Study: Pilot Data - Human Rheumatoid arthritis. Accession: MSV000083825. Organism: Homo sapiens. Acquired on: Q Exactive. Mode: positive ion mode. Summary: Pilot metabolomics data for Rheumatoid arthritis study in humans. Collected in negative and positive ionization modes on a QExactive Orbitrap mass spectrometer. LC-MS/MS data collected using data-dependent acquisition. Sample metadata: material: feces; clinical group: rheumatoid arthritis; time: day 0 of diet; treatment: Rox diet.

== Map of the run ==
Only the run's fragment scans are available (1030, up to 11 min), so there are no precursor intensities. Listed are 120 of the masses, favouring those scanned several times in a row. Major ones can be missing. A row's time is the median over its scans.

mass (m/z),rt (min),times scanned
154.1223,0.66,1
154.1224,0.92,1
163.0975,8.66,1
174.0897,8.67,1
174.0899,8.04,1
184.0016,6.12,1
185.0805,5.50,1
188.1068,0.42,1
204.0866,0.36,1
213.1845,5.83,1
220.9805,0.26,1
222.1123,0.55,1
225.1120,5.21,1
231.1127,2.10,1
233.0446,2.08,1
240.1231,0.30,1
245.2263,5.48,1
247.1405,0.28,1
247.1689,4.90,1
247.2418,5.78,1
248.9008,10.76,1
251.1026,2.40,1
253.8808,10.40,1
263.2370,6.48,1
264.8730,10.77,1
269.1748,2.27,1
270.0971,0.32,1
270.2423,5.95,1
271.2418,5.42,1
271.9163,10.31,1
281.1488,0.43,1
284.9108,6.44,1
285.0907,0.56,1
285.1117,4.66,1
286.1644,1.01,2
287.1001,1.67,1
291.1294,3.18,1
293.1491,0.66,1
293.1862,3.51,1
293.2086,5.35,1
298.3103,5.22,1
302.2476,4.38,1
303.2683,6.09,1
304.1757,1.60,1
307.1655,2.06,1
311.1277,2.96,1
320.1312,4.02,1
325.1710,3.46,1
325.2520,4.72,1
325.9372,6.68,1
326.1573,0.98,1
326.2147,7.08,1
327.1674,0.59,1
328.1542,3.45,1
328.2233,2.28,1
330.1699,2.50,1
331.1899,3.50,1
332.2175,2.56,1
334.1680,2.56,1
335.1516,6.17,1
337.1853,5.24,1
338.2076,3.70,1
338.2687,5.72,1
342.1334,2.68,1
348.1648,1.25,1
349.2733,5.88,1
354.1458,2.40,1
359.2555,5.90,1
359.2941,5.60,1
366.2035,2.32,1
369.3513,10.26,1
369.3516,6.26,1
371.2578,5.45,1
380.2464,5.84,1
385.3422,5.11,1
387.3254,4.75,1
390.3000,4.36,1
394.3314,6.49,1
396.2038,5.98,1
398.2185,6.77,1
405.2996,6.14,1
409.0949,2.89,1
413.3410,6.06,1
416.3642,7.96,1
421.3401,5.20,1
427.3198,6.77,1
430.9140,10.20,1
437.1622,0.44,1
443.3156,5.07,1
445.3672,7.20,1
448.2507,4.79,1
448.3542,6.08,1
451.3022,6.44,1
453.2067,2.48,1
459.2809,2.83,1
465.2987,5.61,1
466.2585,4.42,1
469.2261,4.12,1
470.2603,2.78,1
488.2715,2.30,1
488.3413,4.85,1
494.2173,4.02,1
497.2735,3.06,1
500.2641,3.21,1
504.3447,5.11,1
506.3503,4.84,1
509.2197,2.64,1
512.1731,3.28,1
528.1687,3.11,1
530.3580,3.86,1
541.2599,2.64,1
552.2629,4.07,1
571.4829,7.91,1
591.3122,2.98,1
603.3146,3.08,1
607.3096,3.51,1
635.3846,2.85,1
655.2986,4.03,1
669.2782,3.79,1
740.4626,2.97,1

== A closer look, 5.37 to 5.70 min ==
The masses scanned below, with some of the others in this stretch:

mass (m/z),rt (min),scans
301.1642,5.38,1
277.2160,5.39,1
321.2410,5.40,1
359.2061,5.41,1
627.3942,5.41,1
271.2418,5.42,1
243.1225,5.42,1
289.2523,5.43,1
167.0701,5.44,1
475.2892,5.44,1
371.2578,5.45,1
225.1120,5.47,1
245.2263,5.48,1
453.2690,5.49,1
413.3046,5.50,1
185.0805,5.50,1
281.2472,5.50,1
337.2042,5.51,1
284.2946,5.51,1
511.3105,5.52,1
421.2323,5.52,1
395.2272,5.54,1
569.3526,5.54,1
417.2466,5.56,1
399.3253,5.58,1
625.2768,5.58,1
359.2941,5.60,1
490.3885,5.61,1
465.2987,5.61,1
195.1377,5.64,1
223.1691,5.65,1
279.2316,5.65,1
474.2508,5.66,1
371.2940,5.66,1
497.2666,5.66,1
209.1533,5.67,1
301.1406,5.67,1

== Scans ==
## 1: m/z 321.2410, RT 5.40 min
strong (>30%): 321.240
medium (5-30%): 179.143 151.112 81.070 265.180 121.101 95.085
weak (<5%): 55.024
Neutral losses: C4H8 to 265.180. Tentative formulas, best first: C20H33O3+, score 0.50. Under C20H33O3+: assigned ions: 265.180 C16H25O3+, 179.143 C12H19O+, 151.112 C10H15O+, 121.101 C9H13+, 95.085 C7H11+, 81.070 C6H9+. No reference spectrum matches.

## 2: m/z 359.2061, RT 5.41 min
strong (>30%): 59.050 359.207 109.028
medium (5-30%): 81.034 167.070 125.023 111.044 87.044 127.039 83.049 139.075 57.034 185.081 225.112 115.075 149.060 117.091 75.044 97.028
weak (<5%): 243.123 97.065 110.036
Ion C18H31O7+, likely [M+H]+ of C18H30O7; structure open. (p = 0.80).
Peaks:
57.034: C3H5O+
59.050: C3H7O+
75.044: C3H7O2+
81.034: C5H5O+
83.049: C5H7O+
87.044: C4H7O2+
97.028: C5H5O2+
97.065: C6H9O+
109.028: C6H5O2+
111.044: C6H7O2+
115.075: C6H11O2+
117.091: C6H13O2+
125.023: C6H5O3+
127.039: C6H7O3+
139.075: C8H11O2+
149.060: C9H9O2+
167.070: C9H11O3+
185.081: C9H13O4+
225.112: C12H17O4+
243.123: C12H19O5+
359.207: C18H31O7+ precursor

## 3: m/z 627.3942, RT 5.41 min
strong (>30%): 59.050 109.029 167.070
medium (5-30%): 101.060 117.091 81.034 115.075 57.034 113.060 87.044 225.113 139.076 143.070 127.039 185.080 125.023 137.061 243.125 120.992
Tentative formulas, best first: C30H59O13+, score 0.84. If right, neutral C30H58O13, [M+H]+. Under C30H59O13+: peaks explained: 225.113 C12H17O4+, 185.080 C9H13O4+, 167.070 C9H11O3+, 143.070 C7H11O3+, 139.076 C8H11O2+, 137.061 C8H9O2+, 127.039 C6H7O3+, 125.023 C6H5O3+, 117.091 C6H13O2+, 115.075 C6H11O2+, 113.060 C6H9O2+, 109.029 C6H5O2+, 101.060 C5H9O2+, 87.044 C4H7O2+, 81.034 C5H5O+, 59.050 C3H7O+, 57.034 C3H5O+. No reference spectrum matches.

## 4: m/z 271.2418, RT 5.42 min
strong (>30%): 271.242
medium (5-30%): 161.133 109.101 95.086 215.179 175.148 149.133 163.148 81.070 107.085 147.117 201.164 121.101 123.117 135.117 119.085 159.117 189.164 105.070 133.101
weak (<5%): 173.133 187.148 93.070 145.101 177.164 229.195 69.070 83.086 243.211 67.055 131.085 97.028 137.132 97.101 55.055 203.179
The ion is C20H31+. (p = 1.00).
Peaks:
55.055: C4H7+
67.055: C5H7+
69.070: C5H9+
81.070: C6H9+
83.086: C6H11+
93.070: C7H9+
95.086: C7H11+
97.101: C7H13+
105.070: C8H9+
107.085: C8H11+
109.101: C8H13+
119.085: C9H11+
121.101: C9H13+
123.117: C9H15+
131.085: C10H11+
133.101: C10H13+
135.117: C10H15+
137.132: C10H17+
145.101: C11H13+
147.117: C11H15+
149.133: C11H17+
159.117: C12H15+
161.133: C12H17+
163.148: C12H19+
173.133: C13H17+ loss of C7H14
175.148: C13H19+ loss of C7H12
177.164: C13H21+ loss of C7H10
187.148: C14H19+ loss of C6H12
189.164: C14H21+ loss of C6H10
201.164: C15H21+ loss of C5H10
203.179: C15H23+ loss of C5H8
215.179: C16H23+ loss of C4H8
229.195: C17H25+ loss of C3H6
243.211: C18H27+ loss of C2H4
271.242: C20H31+ precursor

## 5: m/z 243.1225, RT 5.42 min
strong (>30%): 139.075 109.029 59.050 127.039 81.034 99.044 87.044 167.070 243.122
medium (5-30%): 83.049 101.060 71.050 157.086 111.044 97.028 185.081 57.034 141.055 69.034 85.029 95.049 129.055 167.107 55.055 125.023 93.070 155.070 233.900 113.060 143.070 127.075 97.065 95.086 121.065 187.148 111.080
The ion is C12H19O5+. (p = 1.00).
Peaks:
55.055: C4H7+
57.034: C3H5O+
59.050: C3H7O+
69.034: C4H5O+
71.050: C4H7O+
81.034: C5H5O+
83.049: C5H7O+
85.029: C4H5O2+
87.044: C4H7O2+
93.070: C7H9+
95.049: C6H7O+
95.086: C7H11+
97.028: C5H5O2+
97.065: C6H9O+
99.044: C5H7O2+
101.060: C5H9O2+
109.029: C6H5O2+
111.044: C6H7O2+
111.080: C7H11O+
113.060: C6H9O2+
121.065: C8H9O+
125.023: C6H5O3+
127.039: C6H7O3+
127.075: C7H11O2+
129.055: C6H9O3+
139.075: C8H11O2+
141.055: C7H9O3+
143.070: C7H11O3+
155.070: C8H11O3+ loss of C4H8O2
157.086: C8H13O3+ loss of C4H6O2
167.070: C9H11O3+ loss of C3H8O2
167.107: C10H15O2+ loss of C2H4O3
185.081: C9H13O4+ loss of C3H6O
243.122: C12H19O5+ precursor
Possible structures for C12H18O5 [M+H]+ (probability):
CC1(C)OC2CC3OC(C)(C)OC3C(=O)C2O1, p=0.10
other, p=0.90

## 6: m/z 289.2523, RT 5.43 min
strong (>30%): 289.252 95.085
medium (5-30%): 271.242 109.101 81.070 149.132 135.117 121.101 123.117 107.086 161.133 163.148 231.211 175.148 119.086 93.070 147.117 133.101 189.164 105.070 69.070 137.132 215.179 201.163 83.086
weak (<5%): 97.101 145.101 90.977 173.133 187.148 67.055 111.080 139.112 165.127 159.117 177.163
The ion is C20H33O+. (p = 1.00).
Peaks:
67.055: C5H7+
69.070: C5H9+
81.070: C6H9+
83.086: C6H11+
93.070: C7H9+
95.085: C7H11+
97.101: C7H13+
105.070: C8H9+
107.086: C8H11+
109.101: C8H13+
111.080: C7H11O+
119.086: C9H11+
121.101: C9H13+
123.117: C9H15+
133.101: C10H13+
135.117: C10H15+
137.132: C10H17+
139.112: C9H15O+
145.101: C11H13+
147.117: C11H15+
149.132: C11H17+
159.117: C12H15+
161.133: C12H17+
163.148: C12H19+
165.127: C11H17O+
173.133: C13H17+
175.148: C13H19+
177.163: C13H21+
187.148: C14H19+
189.164: C14H21+
201.163: C15H21+ loss of C5H12O
215.179: C16H23+ loss of C4H10O
231.211: C17H27+ loss of C3H6O
271.242: C20H31+ loss of H2O
289.252: C20H33O+ precursor

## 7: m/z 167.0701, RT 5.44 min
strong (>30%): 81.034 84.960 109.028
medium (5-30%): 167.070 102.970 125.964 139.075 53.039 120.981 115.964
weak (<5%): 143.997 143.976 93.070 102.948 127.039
The ion is C9H11O3+. (p = 0.99).
Peaks:
53.039: C4H5+
81.034: C5H5O+ loss of C4H6O2
93.070: C7H9+ loss of C2H2O3
109.028: C6H5O2+ loss of C3H6O
139.075: C8H11O2+ loss of CO
167.070: C9H11O3+ precursor

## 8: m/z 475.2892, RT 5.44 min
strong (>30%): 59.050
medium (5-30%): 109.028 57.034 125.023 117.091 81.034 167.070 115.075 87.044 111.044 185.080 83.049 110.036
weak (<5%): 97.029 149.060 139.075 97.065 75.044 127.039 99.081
Tentative formulas, best first: C24H43O9+, score 0.76. If right, neutral C24H42O9, [M+H]+. Under C24H43O9+: assigned ions: 185.080 C9H13O4+, 167.070 C9H11O3+, 149.060 C9H9O2+, 125.023 C6H5O3+, 117.091 C6H13O2+, 115.075 C6H11O2+, 111.044 C6H7O2+, 109.028 C6H5O2+, 97.029 C5H5O2+, 87.044 C4H7O2+, 83.049 C5H7O+, 81.034 C5H5O+, 59.050 C3H7O+, 57.034 C3H5O+. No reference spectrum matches.

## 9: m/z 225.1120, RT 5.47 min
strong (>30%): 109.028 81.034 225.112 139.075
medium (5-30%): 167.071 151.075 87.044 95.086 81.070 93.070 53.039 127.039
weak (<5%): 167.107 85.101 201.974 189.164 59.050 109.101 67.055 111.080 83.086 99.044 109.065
Ion C12H17O4+, likely [M+H]+ of C12H16O4; structure open. (p = 0.84).
Peaks:
53.039: C4H5+
81.034: C5H5O+
81.070: C6H9+
85.101: C6H13+
87.044: C4H7O2+
93.070: C7H9+
95.086: C7H11+
109.028: C6H5O2+
127.039: C6H7O3+ loss of C6H10O
139.075: C8H11O2+ loss of C4H6O2
151.075: C9H11O2+ loss of C3H6O2
167.071: C9H11O3+ loss of C3H6O
167.107: C10H15O2+ loss of C2H2O2
225.112: C12H17O4+ precursor

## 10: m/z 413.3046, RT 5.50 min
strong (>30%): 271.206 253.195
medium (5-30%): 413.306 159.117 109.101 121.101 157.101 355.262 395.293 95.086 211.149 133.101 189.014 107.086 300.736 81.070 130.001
The ion is C27H41O3+. (p = 1.00).
Peaks:
81.070: C6H9+
95.086: C7H11+
107.086: C8H11+
109.101: C8H13+
121.101: C9H13+
133.101: C10H13+
157.101: C12H13+
159.117: C12H15+
253.195: C19H25+
271.206: C19H27O+
355.262: C24H35O2+ loss of C3H6O
395.293: C27H39O2+ loss of H2O
413.306: C27H41O3+ precursor

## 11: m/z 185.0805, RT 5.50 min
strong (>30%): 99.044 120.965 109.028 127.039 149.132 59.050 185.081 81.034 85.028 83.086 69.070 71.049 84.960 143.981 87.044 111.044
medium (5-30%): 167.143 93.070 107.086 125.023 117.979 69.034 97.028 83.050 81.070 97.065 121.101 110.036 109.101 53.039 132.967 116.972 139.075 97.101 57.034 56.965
The ion is C9H13O4+. (p = 0.99).
Peaks:
53.039: C4H5+
57.034: C3H5O+
59.050: C3H7O+
69.034: C4H5O+
69.070: C5H9+
71.049: C4H7O+
81.034: C5H5O+
81.070: C6H9+
83.050: C5H7O+
83.086: C6H11+
85.028: C4H5O2+
87.044: C4H7O2+ loss of C5H6O2
93.070: C7H9+ loss of C2H4O4
97.028: C5H5O2+ loss of C4H8O2
97.065: C6H9O+ loss of C3H4O3
97.101: C7H13+ loss of C2O4
99.044: C5H7O2+ loss of C4H6O2
107.086: C8H11+ loss of CH2O4
109.028: C6H5O2+ loss of C3H8O2
110.036: C6H6O2+•
111.044: C6H7O2+ loss of C3H6O2
125.023: C6H5O3+ loss of C3H8O
127.039: C6H7O3+ loss of C3H6O
139.075: C8H11O2+ loss of CH2O2
185.081: C9H13O4+ precursor
Possible structures for C9H12O4 [M+H]+ (probability):
CC1COC(c2ccc(CO)o2)O1 (in silico), p=0.10
[5-(1,3-dioxan-2-yl)furan-2-yl]methanol, OCc1ccc(C2OCCCO2)o1, p=0.08
other, p=0.82

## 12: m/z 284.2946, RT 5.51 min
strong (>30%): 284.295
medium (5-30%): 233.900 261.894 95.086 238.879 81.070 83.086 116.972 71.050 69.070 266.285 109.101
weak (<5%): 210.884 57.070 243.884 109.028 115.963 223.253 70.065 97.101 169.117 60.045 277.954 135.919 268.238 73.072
Ion C18H38NO+, likely [M+H]+ of C18H37NO; structure open.

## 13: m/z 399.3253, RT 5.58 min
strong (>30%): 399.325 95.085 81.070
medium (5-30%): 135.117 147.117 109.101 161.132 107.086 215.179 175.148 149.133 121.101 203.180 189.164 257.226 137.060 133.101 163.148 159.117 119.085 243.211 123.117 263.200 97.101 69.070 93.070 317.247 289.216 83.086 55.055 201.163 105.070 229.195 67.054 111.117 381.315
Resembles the [M+H-2H2O]+ spectrum of ChenoDeoxyCholic acid (CC(CCC(=O)O)C1CCC2C3C(O)CC4CC(O)CCC4(C)C3CCC12C, m/z 357.2788); the precursor differs by +C3H6. That gives C27H43O2+. The scaffold is a hypothesis.
Peaks:
55.055: C4H7+
67.054: C5H7+
81.070: C6H9+
83.086: C6H11+
93.070: C7H9+
95.085: C7H11+
97.101: C7H13+
105.070: C8H9+
107.086: C8H11+
109.101: C8H13+
119.085: C9H11+
121.101: C9H13+
123.117: C9H15+
133.101: C10H13+
135.117: C10H15+
147.117: C11H15+
149.133: C11H17+
159.117: C12H15+
161.132: C12H17+
163.148: C12H19+
175.148: C13H19+
189.164: C14H21+
201.163: C15H21+
203.180: C15H23+
215.179: C16H23+
229.195: C17H25+
243.211: C18H27+
257.226: C19H29+
263.200: C17H27O2+
289.216: C19H29O2+
317.247: C21H33O2+ loss of C6H10
381.315: C27H41O+ loss of H2O
399.325: C27H43O2+ precursor

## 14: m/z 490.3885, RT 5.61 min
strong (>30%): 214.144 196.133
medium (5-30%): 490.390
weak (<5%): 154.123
The ion is C30H52NO4+. (p = 0.93).
Peaks:
154.123: C9H16NO+
196.133: C11H18NO2+
214.144: C11H20NO3+
490.390: C30H52NO4+ precursor

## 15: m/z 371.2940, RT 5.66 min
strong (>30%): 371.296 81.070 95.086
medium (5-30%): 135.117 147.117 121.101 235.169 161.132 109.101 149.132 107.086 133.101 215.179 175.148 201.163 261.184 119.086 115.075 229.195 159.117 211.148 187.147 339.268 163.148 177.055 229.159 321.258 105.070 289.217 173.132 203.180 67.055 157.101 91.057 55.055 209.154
The ion is C25H39O2+. (p = 1.00). Likely class: Steroids and steroid derivatives.
Peaks:
55.055: C4H7+
67.055: C5H7+
81.070: C6H9+
95.086: C7H11+
105.070: C8H9+
107.086: C8H11+
109.101: C8H13+
115.075: C6H11O2+
119.086: C9H11+
121.101: C9H13+
133.101: C10H13+
135.117: C10H15+
147.117: C11H15+
149.132: C11H17+
157.101: C12H13+
159.117: C12H15+
161.132: C12H17+
163.148: C12H19+
173.132: C13H17+
175.148: C13H19+
201.163: C15H21+
203.180: C15H23+
209.154: C13H21O2+
211.148: C16H19+
215.179: C16H23+
229.159: C16H21O+
229.195: C17H25+
235.169: C15H23O2+
289.217: C19H29O2+ loss of C6H10
321.258: C24H33+
339.268: C24H35O+ loss of CH4O
371.296: C25H39O2+ precursor

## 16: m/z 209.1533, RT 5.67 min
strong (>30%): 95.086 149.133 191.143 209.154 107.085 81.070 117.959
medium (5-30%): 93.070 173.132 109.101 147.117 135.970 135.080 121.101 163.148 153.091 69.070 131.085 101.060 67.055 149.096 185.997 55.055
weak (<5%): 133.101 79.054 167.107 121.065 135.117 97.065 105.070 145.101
The ion is C13H21O2+. (p = 1.00).
Peaks:
55.055: C4H7+
67.055: C5H7+
69.070: C5H9+
79.054: C6H7+
81.070: C6H9+
93.070: C7H9+
95.086: C7H11+
101.060: C5H9O2+
107.085: C8H11+
109.101: C8H13+
121.101: C9H13+ loss of C4H8O2
131.085: C10H11+
133.101: C10H13+ loss of C3H8O2
135.080: C9H11O+ loss of C4H10O
147.117: C11H15+ loss of C2H6O2
149.096: C10H13O+ loss of C3H8O
149.133: C11H17+ loss of C2H4O2
153.091: C9H13O2+ loss of C4H8
163.148: C12H19+ loss of CH2O2
167.107: C10H15O2+ loss of C3H6
173.132: C13H17+ loss of 2 H2O
191.143: C13H19O+ loss of H2O
209.154: C13H21O2+ precursor

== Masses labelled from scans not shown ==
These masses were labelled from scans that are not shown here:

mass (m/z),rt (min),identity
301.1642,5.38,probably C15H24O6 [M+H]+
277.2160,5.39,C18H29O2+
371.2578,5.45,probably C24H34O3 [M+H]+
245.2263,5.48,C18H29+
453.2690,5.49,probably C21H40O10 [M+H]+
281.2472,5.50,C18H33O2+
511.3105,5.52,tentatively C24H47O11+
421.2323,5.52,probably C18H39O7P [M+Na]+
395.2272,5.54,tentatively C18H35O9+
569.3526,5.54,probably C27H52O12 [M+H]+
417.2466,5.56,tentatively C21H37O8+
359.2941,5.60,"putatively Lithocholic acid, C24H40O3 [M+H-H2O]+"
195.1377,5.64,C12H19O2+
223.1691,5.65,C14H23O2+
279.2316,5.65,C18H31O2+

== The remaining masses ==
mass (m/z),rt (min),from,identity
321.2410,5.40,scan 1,not assigned
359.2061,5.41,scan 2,probably C18H30O7 [M+H]+
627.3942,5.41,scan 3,not assigned
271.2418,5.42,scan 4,C20H31+
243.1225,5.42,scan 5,C12H19O5+
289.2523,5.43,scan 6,C20H33O+
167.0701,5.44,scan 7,C9H11O3+
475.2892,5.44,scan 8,not assigned
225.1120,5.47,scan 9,probably C12H16O4 [M+H]+
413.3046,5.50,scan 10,C27H41O3+
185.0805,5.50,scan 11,C9H13O4+
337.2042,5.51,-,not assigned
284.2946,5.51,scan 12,probably C18H37NO [M+H]+
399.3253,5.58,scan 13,C27H43O2+
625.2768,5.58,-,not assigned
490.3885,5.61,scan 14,C30H52NO4+
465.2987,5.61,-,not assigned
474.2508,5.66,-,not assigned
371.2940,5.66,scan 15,C25H39O2+
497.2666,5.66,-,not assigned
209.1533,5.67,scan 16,C13H21O2+
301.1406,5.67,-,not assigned